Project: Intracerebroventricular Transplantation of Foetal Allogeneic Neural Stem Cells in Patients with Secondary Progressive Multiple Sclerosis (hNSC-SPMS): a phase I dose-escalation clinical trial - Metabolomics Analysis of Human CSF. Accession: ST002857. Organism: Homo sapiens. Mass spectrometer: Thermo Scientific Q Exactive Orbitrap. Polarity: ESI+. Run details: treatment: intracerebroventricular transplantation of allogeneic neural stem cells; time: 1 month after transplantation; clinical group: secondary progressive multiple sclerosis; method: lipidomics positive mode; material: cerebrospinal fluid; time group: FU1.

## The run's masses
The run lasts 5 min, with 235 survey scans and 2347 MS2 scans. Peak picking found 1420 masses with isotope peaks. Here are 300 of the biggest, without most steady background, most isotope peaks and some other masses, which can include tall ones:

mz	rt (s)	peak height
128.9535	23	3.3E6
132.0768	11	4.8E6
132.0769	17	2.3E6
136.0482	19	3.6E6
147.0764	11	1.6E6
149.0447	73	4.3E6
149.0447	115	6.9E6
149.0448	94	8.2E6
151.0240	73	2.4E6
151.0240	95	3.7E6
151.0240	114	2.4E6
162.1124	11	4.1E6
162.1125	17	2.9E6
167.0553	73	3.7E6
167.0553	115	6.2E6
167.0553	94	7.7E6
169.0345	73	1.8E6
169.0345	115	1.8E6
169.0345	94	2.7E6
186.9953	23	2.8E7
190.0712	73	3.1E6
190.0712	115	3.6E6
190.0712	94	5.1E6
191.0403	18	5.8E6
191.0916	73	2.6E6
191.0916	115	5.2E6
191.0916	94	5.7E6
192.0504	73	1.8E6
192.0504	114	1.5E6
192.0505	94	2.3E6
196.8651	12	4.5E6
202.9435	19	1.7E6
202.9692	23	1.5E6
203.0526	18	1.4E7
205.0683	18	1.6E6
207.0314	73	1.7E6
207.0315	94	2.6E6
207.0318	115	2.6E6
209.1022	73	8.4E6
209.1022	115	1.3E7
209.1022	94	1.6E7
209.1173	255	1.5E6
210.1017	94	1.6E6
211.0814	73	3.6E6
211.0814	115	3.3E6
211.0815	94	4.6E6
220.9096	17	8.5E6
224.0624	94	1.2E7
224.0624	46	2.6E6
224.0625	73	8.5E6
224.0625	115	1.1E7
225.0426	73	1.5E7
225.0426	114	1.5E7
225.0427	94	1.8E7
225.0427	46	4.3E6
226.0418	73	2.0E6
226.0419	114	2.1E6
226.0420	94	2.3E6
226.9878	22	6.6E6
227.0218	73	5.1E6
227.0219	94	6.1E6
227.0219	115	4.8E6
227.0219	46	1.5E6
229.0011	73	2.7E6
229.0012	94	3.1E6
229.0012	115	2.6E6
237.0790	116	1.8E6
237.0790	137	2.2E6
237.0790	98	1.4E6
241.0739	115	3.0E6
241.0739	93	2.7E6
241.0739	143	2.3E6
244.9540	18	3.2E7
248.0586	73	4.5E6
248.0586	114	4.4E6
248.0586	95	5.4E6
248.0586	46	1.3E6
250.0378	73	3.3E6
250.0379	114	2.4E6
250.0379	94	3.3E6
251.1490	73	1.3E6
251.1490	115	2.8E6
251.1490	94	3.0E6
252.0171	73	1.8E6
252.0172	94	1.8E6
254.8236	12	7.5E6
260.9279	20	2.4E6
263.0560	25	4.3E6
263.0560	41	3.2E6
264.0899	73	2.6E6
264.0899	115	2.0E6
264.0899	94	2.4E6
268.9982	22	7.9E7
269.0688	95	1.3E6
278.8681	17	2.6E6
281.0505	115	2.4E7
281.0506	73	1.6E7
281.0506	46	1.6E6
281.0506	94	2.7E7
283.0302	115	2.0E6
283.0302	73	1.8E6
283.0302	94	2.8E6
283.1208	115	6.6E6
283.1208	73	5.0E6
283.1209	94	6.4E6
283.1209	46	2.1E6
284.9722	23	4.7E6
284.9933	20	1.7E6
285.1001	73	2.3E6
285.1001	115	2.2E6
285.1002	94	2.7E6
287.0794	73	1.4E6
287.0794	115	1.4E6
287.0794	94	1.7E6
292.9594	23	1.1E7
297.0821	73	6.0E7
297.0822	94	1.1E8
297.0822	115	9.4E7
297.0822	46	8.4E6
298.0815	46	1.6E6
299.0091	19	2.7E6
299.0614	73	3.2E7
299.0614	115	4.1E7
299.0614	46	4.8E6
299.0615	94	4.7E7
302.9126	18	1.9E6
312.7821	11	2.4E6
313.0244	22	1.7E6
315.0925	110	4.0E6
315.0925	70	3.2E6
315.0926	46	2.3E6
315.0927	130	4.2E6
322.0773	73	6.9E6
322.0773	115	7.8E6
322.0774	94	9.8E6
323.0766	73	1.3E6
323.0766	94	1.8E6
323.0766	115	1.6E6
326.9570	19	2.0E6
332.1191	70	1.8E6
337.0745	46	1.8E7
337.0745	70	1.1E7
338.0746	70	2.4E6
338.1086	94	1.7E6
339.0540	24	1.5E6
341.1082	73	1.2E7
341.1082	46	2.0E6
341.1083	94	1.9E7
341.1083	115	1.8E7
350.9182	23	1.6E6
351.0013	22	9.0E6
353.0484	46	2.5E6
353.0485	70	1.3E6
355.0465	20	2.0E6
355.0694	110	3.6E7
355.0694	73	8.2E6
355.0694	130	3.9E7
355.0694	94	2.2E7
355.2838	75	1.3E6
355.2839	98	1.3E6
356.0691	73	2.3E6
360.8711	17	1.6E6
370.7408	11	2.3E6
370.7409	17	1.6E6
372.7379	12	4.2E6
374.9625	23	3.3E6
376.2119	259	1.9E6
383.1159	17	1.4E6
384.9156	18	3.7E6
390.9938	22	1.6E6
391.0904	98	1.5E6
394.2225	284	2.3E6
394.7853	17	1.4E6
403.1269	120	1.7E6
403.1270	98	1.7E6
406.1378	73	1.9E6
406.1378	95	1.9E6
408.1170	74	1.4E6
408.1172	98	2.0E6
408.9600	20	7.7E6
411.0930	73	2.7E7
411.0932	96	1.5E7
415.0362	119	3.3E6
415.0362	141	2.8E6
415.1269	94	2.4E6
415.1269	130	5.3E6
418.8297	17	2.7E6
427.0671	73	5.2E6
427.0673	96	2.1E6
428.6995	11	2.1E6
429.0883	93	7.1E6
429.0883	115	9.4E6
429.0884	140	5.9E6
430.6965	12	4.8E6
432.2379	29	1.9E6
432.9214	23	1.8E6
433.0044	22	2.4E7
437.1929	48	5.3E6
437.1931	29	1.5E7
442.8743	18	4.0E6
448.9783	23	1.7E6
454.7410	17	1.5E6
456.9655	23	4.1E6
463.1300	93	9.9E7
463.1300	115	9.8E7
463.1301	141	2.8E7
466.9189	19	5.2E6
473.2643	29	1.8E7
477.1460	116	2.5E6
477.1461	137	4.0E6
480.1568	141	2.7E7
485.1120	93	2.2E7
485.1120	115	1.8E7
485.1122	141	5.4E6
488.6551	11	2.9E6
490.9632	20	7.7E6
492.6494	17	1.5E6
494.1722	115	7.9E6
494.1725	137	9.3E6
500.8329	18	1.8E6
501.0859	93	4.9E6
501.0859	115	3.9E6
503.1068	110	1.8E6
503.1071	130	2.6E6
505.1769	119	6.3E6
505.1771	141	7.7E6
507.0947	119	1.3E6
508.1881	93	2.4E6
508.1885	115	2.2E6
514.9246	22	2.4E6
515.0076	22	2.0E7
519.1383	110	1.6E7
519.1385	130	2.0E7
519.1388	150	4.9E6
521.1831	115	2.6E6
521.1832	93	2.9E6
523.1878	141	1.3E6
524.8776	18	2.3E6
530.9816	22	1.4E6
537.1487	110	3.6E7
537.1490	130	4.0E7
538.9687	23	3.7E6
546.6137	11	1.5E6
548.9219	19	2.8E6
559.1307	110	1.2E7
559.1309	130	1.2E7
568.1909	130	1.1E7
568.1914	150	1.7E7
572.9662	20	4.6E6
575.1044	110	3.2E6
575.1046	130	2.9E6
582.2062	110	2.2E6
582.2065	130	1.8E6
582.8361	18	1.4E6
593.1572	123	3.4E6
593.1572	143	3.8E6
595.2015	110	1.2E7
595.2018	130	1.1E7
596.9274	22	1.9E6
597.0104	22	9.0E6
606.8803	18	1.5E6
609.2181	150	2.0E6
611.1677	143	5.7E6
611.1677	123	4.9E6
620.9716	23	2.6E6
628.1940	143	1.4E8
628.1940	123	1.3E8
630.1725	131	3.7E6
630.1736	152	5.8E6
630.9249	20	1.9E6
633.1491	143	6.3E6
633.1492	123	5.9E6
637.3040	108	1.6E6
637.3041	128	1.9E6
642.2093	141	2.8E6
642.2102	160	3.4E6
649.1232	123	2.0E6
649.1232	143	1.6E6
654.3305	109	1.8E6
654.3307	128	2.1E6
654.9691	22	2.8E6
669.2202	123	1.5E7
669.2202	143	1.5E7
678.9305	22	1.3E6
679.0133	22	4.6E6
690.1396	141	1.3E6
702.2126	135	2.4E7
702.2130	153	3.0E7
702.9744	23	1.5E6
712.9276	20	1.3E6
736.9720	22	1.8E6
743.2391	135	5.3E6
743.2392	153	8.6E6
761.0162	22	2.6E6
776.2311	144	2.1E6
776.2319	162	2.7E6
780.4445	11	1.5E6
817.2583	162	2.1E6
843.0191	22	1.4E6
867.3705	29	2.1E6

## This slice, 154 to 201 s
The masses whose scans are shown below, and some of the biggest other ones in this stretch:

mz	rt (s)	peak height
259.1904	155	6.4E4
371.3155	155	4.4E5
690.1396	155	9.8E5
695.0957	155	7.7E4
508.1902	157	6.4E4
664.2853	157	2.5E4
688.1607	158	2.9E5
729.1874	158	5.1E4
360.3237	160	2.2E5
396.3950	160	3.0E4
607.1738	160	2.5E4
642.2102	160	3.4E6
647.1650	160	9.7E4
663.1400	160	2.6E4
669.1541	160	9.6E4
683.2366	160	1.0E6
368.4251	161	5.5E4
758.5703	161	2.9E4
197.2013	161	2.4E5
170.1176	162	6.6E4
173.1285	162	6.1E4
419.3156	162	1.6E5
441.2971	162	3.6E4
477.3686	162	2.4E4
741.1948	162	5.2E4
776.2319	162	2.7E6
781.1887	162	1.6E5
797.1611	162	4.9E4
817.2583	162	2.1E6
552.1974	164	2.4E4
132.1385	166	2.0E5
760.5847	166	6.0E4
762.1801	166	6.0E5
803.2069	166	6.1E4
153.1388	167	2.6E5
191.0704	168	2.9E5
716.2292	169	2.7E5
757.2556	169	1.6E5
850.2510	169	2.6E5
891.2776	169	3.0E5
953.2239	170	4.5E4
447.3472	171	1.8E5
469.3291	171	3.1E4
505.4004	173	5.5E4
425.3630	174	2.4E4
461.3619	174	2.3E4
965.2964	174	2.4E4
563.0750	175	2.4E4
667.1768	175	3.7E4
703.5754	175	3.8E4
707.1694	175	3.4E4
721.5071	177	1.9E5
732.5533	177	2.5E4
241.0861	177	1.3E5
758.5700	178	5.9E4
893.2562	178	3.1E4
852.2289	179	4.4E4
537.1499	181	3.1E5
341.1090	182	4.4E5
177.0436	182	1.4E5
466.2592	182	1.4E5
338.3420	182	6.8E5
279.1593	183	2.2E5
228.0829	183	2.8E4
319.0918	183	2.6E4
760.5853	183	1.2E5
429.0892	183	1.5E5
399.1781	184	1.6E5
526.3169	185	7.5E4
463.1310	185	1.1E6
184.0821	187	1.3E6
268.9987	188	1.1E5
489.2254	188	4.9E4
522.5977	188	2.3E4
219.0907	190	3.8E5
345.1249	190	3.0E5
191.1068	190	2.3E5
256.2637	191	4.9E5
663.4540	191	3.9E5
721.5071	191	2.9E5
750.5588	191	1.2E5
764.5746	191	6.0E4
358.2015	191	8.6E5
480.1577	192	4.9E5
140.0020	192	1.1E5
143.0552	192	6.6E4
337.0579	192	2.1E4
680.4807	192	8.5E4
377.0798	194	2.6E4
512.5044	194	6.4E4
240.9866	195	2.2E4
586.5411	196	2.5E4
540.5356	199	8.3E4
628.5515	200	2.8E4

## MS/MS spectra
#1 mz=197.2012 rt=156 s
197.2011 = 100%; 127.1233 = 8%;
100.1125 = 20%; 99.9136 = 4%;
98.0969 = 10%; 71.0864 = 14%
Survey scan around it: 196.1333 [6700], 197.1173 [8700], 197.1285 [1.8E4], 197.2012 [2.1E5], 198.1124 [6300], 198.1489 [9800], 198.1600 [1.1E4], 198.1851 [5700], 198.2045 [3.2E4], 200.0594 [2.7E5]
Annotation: Ion formula C12H25N2+; adduct and structure open. (p = 0.99).
Fragment ions: 71.0864 C5H11+ loss of C7H14N2; 98.0969 C6H12N+ loss of C6H13N; 100.1125 C6H14N+ loss of C6H11N; 127.1233 C7H15N2+ loss of C5H10; 197.2011 C12H25N2+ precursor

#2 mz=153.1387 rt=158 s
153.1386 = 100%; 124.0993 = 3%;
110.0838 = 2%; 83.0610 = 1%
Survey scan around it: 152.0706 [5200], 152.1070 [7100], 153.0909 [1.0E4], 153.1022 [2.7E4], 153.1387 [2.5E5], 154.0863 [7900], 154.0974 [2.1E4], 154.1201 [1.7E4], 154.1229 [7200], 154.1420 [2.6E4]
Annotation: Ion formula C9H17N2+; adduct and structure open. (p = 1.00).
Fragment ions: 83.0610 C4H7N2+ loss of C5H10; 153.1386 C9H17N2+ precursor

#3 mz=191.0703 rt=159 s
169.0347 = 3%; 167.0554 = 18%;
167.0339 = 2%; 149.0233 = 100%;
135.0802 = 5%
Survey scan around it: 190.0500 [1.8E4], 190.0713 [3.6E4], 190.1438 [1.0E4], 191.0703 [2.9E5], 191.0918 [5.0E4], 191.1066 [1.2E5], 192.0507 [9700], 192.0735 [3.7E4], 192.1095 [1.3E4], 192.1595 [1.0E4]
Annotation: Ion formula C11H11O3+; adduct and structure open. (p = 0.99).
Fragment ions: 135.0802 C9H11O+ loss of C2O2; 149.0233 C8H5O3+ loss of C3H6
Structure candidates for C11H12O4 [M+H-H2O]+, most likely first: 2-propoxycarbonylbenzoic acid, CCCOC(=O)c1ccccc1C(=O)O (0.40); none of these (0.60)

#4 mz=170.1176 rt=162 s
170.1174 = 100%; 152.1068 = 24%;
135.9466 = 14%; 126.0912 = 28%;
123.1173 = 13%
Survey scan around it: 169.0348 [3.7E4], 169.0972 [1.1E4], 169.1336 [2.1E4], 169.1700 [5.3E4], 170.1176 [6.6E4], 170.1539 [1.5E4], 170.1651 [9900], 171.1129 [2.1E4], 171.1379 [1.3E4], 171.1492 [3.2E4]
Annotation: Ion formula C9H16NO2+; adduct and structure open. (p = 0.92).
Fragment ions: 126.0912 C7H12NO+ loss of C2H4O; 152.1068 C9H14NO+ loss of H2O; 170.1174 C9H16NO2+ precursor

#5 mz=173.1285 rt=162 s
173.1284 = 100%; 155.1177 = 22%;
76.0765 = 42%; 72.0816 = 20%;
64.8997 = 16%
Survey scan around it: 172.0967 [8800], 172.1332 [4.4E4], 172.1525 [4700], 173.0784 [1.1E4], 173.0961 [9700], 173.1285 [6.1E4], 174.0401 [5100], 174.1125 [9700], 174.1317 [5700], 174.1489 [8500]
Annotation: Ion formula C8H17N2O2+; adduct and structure open. (p = 0.99).
Fragment ions: 72.0816 C4H10N+ loss of C4H7NO2; 76.0765 C3H10NO+ loss of C5H7NO; 155.1177 C8H15N2O+ loss of H2O; 173.1284 C8H17N2O2+ precursor

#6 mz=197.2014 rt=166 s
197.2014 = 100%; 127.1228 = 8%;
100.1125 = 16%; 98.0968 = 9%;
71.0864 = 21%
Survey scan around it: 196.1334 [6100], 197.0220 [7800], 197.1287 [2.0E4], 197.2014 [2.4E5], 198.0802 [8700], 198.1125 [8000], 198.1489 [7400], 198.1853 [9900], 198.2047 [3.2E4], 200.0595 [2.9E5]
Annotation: Ion formula C12H25N2+; adduct and structure open. (p = 0.99).
Fragment ions: 71.0864 C5H11+ loss of C7H14N2; 98.0968 C6H12N+ loss of C6H13N; 100.1125 C6H14N+ loss of C6H11N; 127.1228 C7H15N2+ loss of C5H10; 197.2014 C12H25N2+ precursor

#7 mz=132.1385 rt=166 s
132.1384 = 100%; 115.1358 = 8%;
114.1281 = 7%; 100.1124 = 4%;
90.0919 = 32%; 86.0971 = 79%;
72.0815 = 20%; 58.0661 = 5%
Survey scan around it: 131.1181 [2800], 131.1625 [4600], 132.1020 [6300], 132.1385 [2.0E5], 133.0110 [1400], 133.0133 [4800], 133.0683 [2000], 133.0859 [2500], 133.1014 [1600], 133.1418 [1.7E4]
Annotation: Ion formula C7H18NO+; adduct and structure open. (p = 1.00). Class: Organonitrogen compounds.
Fragment ions: 58.0661 C3H8N+ loss of C4H10O; 72.0815 C4H10N+ loss of C3H8O; 86.0971 C5H12N+ loss of C2H6O; 90.0919 C4H12NO+ loss of C3H6; 100.1124 C6H14N+ loss of CH4O; 114.1281 C7H16N+ loss of H2O; 132.1384 C7H18NO+ precursor

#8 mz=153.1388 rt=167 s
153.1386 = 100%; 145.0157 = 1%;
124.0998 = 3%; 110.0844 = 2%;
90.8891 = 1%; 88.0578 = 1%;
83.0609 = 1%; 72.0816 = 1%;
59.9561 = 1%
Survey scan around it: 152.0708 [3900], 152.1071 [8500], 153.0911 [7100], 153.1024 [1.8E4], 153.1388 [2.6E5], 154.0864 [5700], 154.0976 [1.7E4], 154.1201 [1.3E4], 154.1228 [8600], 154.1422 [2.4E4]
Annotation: Ion formula C9H17N2+; adduct and structure open. (p = 0.90).
Fragment ions: 72.0816 C4H10N+ loss of C5H7N; 83.0609 C4H7N2+ loss of C5H10; 153.1386 C9H17N2+ precursor

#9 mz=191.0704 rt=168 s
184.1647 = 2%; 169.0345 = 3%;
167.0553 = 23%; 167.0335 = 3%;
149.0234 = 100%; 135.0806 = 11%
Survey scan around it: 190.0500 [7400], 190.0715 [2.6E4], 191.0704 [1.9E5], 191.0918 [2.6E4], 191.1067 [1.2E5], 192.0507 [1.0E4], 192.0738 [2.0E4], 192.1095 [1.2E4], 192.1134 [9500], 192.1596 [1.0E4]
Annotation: Ion formula C11H11O3+; adduct and structure open. (p = 0.99).
Fragment ions: 135.0806 C9H11O+ loss of C2O2; 149.0234 C8H5O3+ loss of C3H6
Structure candidates for C11H12O4 [M+H-H2O]+, most likely first: 2-propoxycarbonylbenzoic acid, CCCOC(=O)c1ccccc1C(=O)O (0.40); none of these (0.60)

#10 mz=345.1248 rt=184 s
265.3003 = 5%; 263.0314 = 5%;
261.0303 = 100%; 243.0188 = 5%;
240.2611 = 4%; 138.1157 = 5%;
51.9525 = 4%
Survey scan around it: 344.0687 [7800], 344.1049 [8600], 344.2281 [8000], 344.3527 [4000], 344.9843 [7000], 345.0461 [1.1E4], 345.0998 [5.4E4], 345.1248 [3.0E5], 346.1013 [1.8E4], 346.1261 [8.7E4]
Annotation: Ranked ion formulas (unconfirmed): C18H18FN2O4+ 0.10; C21H17N2O3+ 0.09.

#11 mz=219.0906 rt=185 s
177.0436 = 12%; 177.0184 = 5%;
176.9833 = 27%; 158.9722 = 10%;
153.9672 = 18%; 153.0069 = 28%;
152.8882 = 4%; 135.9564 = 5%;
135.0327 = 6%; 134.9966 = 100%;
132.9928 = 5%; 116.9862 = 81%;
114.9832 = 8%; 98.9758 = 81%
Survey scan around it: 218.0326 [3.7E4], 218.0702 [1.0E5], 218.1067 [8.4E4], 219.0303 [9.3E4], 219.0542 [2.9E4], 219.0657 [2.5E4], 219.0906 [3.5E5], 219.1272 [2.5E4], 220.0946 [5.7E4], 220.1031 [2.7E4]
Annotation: Reads as calcium adduct ion (CaC8H19O4+). (p = 0.91)

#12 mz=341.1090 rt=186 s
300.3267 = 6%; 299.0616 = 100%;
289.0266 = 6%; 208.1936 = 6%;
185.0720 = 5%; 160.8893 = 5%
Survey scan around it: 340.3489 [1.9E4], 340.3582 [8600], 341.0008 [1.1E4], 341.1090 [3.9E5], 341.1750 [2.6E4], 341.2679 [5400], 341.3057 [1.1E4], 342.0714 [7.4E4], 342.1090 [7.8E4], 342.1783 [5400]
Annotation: Likely siloxane background ion. A better scan would help confirm this. (p = 0.93)

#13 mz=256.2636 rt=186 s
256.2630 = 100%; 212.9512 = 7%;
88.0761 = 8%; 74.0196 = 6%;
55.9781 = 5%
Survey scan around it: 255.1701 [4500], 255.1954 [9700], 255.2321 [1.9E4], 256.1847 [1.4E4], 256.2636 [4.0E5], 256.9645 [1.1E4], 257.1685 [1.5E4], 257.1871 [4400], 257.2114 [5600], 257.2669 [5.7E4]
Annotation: C16H34NO+; most likely C16H33NO as [M+H]+. No structure assigned.

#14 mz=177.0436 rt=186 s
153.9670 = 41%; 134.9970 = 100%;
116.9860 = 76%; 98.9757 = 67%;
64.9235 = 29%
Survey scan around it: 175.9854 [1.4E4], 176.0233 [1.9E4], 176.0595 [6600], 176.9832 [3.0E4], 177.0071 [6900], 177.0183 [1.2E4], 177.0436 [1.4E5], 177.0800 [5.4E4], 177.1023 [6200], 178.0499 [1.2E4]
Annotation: Reads as calcium adduct ion (CaC5H13O4+). (p = 0.88)

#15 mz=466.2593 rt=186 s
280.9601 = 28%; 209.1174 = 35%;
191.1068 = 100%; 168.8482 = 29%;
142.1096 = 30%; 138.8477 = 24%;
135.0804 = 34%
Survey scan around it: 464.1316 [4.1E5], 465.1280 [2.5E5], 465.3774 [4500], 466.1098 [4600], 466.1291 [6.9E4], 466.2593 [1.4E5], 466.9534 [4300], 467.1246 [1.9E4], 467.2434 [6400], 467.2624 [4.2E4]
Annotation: Best ion formula, uncertain: C28H36NO5+. (p = 0.77).
Fragment ions: 135.0804 C9H11O+; 191.1068 C12H15O2+; 209.1174 C12H17O3+
Structure candidates for C28H32O5 [M+NH4]+, most likely first: Cc1ccc(OCC(O)COc2ccc(C(C)(C)c3ccc(OCC4CO4)cc3)cc2)cc1 (0.14); none of these (0.86)

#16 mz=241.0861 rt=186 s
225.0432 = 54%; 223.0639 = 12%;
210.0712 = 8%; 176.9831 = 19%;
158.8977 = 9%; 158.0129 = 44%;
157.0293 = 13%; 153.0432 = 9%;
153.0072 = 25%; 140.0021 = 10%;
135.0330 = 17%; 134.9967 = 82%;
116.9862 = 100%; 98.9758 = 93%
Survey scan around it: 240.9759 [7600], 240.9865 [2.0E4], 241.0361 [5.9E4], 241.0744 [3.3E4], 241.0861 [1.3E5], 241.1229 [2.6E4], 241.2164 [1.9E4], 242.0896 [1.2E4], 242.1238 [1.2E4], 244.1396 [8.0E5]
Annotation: Reads as calcium adduct ion (CaC9H17N2O3+). (p = 0.76) The spectrum may be mixed.

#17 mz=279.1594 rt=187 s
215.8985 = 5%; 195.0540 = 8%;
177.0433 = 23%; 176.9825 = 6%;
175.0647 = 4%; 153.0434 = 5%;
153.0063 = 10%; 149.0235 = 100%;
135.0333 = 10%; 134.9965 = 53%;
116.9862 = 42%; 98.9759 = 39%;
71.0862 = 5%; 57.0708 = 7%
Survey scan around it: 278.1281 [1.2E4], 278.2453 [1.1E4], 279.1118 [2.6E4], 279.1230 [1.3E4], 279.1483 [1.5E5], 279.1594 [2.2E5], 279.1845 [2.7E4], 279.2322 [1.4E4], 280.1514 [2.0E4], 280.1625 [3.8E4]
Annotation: Best ion formula, uncertain: C16H23O4+. This spectrum alone may not be enough to confirm it. Some main peaks are unassigned, so the spectrum may be mixed. The spectrum may be mixed.

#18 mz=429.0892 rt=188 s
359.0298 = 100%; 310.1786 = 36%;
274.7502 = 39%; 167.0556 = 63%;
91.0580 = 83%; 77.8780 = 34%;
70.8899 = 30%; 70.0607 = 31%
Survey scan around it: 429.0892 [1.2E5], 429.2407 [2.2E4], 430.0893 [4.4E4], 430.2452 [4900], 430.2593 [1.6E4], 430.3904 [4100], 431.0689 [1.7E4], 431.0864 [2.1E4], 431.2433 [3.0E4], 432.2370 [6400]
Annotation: Likely siloxane background ion. A better scan would help confirm this. (p = 0.93)

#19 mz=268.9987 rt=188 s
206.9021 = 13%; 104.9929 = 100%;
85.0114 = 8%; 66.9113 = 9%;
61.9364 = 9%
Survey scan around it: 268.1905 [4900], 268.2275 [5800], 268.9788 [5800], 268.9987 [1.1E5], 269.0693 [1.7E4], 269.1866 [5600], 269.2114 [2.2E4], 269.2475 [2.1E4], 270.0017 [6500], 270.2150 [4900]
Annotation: Reads as salt cluster ion (C6H9O6Na4+). A better scan would help confirm this. (p = 0.95)

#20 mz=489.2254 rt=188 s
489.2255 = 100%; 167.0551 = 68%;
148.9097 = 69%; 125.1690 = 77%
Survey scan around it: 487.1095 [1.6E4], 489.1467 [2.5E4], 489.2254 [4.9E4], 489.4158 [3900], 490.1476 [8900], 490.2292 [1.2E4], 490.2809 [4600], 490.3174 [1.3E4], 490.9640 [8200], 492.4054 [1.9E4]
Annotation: Ion formula C28H34NaO6+; adduct and structure open. Another ion of the same compound would help confirm this.

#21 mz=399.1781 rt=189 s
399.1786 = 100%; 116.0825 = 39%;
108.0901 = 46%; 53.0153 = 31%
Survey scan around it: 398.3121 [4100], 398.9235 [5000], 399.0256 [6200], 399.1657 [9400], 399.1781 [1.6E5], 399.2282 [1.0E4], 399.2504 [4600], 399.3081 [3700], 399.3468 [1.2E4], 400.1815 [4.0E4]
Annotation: [M+Na]+ of C21H28O6, probably Bisphenol A bis(2,3-dihydroxypropyl) ether, CC(C)(c1ccc(OCC(O)CO)cc1)c1ccc(OCC(O)CO)cc1. Another ion of the same compound would help confirm this. (p = 0.78)

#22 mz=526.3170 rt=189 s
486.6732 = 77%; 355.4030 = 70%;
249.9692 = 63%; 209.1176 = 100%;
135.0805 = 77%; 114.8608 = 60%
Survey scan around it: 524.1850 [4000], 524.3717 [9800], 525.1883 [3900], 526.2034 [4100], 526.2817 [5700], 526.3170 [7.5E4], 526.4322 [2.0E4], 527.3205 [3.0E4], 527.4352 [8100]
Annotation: Best ion formula, uncertain: C31H44NO6+. A better scan would help confirm this. Some main peaks are unassigned, so the spectrum may be mixed.

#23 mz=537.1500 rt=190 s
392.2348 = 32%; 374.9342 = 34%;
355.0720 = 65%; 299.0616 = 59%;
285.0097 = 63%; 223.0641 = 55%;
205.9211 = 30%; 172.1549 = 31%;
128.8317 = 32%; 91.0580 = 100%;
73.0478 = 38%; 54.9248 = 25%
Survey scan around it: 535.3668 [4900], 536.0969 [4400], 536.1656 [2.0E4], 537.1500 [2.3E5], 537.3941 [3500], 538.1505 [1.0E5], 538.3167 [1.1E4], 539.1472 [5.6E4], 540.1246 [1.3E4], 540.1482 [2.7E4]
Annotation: Likely siloxane background ion. (p = 0.95)

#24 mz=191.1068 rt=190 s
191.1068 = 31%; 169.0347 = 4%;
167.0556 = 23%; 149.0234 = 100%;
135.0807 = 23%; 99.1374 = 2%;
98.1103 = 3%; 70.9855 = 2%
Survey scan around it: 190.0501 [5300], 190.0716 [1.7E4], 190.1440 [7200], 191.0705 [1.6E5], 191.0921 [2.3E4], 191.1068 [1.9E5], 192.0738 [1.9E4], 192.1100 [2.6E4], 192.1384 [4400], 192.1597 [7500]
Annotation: Ion formula C12H15O2+; adduct and structure open. Another ion of the same compound would help confirm this. Some main peaks are unassigned, so the spectrum may be mixed. The spectrum may be mixed.

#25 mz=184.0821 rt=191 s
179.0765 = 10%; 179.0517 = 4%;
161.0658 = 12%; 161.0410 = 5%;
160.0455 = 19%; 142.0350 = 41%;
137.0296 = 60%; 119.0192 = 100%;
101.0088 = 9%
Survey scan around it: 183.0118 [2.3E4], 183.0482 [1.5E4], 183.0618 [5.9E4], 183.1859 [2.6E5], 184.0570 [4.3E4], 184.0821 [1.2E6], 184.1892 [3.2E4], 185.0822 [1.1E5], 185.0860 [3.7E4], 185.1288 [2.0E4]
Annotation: Reads as magnesium adduct ion (MgC7H14NO3+). (p = 0.67)

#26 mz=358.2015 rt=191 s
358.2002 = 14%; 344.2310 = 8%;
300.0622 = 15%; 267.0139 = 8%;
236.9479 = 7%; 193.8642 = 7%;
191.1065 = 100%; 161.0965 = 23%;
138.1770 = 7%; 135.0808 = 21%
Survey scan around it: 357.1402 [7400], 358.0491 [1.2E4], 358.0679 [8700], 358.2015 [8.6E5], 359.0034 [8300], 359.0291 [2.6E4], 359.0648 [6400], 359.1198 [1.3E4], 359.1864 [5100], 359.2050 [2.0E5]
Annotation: [M+NH4]+ of C21H24O4, probably Bisphenol A diglycidyl ether, CC(C)(c1ccc(OCC2CO2)cc1)c1ccc(OCC2CO2)cc1. (p = 0.86). Class: Benzene and substituted derivatives.
Fragment ions: 135.0808 C9H11O+; 161.0965 C11H13O+ loss of C10H15NO3; 191.1065 C12H15O2+ (piece *C(C)(C)c1ccc(OCC2CO2)cc1); 358.2002 C21H28NO4+ precursor
Structure candidates for C21H24O4 [M+NH4]+, most likely first: Bisphenol A diglycidyl ether, CC(C)(c1ccc(OCC2CO2)cc1)c1ccc(OCC2CO2)cc1 (0.86); none of these (0.14)

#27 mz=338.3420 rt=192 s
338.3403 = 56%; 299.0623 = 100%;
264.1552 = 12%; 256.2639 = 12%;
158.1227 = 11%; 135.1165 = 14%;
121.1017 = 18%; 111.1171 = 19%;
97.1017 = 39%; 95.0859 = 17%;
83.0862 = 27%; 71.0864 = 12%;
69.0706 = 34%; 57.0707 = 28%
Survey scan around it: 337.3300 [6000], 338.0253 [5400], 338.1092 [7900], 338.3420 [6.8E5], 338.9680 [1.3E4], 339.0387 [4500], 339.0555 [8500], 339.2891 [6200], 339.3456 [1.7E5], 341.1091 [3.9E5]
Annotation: Ion formula C22H44NO+; adduct and structure open. (p = 0.98). Class: Fatty Acyls.
Fragment ions: 57.0707 C4H9+; 69.0706 C5H9+; 71.0864 C5H11+; 83.0862 C6H11+; 95.0859 C7H11+; 97.1017 C7H13+; 111.1171 C8H15+; 121.1017 C9H13+; 135.1165 C10H15+; 256.2639 C16H34NO+ loss of C6H10; 338.3403 C22H44NO+ precursor

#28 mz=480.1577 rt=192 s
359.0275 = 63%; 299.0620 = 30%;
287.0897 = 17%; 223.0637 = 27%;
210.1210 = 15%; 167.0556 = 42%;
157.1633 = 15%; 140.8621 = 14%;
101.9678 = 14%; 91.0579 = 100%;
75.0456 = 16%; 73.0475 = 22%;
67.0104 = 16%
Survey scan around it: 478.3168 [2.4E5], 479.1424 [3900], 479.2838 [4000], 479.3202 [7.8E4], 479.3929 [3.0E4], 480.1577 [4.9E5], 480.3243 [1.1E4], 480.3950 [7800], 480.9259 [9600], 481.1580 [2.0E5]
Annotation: Likely siloxane background ion. (p = 0.95)

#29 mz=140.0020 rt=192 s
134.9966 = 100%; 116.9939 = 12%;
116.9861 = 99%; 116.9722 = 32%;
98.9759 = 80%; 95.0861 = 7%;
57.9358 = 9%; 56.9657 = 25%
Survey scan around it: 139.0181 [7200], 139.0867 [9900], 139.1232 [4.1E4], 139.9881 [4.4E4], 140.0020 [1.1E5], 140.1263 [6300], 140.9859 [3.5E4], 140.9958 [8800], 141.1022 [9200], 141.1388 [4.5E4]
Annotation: Likely inorganic or metal-containing ion. (p = 0.80)

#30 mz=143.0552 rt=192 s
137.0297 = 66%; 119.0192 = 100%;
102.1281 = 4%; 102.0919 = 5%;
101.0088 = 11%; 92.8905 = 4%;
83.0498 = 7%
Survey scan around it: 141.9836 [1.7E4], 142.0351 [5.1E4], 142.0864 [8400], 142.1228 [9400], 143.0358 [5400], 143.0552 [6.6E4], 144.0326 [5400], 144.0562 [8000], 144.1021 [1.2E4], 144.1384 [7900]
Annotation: Reads as magnesium adduct ion (MgC5H11O3+). (p = 0.75)

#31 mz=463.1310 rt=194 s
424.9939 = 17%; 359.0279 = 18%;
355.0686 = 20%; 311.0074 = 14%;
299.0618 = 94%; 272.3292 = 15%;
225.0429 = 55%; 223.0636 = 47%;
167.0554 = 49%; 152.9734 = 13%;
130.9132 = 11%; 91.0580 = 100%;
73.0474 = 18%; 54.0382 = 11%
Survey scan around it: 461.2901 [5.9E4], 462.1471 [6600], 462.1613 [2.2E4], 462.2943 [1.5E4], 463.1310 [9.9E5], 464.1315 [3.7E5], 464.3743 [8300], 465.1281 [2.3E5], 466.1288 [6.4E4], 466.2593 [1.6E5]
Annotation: Likely siloxane background ion. (p = 0.90)

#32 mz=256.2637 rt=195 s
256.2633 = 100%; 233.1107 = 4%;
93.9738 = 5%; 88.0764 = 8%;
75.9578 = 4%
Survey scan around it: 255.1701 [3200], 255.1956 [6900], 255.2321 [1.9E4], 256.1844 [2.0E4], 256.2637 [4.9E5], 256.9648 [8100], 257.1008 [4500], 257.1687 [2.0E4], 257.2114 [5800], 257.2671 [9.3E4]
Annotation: Ion formula C16H34NO+; adduct and structure open.

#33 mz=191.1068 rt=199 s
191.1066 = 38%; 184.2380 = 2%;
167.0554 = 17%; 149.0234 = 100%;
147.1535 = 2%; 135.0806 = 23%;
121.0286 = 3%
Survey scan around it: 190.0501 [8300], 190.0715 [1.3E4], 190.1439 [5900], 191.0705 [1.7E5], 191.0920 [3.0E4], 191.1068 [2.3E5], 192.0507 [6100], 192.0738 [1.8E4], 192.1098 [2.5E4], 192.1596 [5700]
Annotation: Ion formula C12H15O2+; adduct and structure open. Another ion of the same compound would help confirm this. Some main peaks are unassigned, so the spectrum may be mixed.

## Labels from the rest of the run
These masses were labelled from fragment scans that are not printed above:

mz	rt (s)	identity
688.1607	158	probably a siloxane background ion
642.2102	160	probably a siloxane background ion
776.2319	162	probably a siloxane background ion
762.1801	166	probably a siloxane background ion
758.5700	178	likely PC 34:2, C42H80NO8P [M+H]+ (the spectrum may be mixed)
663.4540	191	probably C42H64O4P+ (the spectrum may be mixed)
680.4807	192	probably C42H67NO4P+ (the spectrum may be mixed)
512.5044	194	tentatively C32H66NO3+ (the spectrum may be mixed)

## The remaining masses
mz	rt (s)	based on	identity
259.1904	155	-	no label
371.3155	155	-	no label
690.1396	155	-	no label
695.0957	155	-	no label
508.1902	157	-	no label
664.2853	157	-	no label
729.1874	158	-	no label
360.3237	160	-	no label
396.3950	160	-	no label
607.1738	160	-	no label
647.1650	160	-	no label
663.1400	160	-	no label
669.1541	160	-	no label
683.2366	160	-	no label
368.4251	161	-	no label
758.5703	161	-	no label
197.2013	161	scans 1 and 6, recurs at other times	C12H25N2+ (perhaps background, or a peak's tail)
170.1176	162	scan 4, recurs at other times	C9H16NO2+ (perhaps background, or a peak's tail)
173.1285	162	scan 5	C8H17N2O2+
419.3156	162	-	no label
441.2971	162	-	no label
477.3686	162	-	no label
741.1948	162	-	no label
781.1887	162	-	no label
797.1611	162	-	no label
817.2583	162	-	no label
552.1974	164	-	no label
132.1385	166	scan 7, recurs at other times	C7H18NO+ (perhaps background, or a peak's tail)
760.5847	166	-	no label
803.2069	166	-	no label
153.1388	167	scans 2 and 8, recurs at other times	C9H17N2+ (perhaps background, or a peak's tail)
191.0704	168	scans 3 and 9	C11H11O3+
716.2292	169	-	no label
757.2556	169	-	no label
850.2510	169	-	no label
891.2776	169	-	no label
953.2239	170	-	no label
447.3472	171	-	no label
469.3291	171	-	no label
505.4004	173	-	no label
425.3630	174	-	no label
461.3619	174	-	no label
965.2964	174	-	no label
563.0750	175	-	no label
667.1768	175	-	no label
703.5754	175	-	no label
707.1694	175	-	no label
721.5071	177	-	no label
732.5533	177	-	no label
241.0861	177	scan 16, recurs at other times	probably a calcium adduct ion (perhaps background, or a peak's tail)
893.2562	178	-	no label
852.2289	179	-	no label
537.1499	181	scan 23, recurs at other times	probably a siloxane background ion (perhaps background, or a peak's tail)
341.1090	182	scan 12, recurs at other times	probably a siloxane background ion (perhaps background, or a peak's tail)
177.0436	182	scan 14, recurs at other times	probably a calcium adduct ion (perhaps background, or a peak's tail)
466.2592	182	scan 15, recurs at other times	tentatively C28H36NO5+ (perhaps background, or a peak's tail)
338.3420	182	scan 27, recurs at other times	C22H44NO+ (perhaps background, or a peak's tail)
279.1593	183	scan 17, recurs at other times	tentatively C16H23O4+ (the spectrum may be mixed) (perhaps background, or a peak's tail)
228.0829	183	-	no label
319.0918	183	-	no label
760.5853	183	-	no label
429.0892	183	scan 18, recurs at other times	probably a siloxane background ion (perhaps background, or a peak's tail)
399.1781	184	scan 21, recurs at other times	likely Bisphenol A bis(2,3-dihydroxypropyl) ether, C21H28O6 [M+Na]+, usually a lab contaminant (perhaps background, or a peak's tail)
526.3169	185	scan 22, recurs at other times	tentatively C31H44NO6+ (the spectrum may be mixed) (perhaps background, or a peak's tail)
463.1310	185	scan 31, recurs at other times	probably a siloxane background ion (perhaps background, or a peak's tail)
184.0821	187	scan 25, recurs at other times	probably a magnesium adduct ion (perhaps background, or a peak's tail)
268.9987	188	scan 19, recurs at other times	probably a salt cluster ion (perhaps background, or a peak's tail)
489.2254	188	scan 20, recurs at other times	probably C28H34NaO6+ (perhaps background, or a peak's tail)
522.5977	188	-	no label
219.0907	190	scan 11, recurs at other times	probably a calcium adduct ion (perhaps background, or a peak's tail)
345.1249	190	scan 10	no label
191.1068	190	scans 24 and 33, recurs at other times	probably C12H15O2+ (the spectrum may be mixed) (perhaps background, or a peak's tail)
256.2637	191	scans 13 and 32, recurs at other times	probably C16H33NO [M+H]+ (perhaps background, or a peak's tail)
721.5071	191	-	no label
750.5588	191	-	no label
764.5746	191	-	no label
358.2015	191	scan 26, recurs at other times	likely Bisphenol A diglycidyl ether, C21H24O4 [M+NH4]+, usually a lab contaminant (perhaps background, or a peak's tail)
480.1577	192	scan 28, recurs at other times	probably a siloxane background ion (perhaps background, or a peak's tail)
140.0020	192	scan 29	probably an inorganic or metal-containing ion
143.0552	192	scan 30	probably a magnesium adduct ion
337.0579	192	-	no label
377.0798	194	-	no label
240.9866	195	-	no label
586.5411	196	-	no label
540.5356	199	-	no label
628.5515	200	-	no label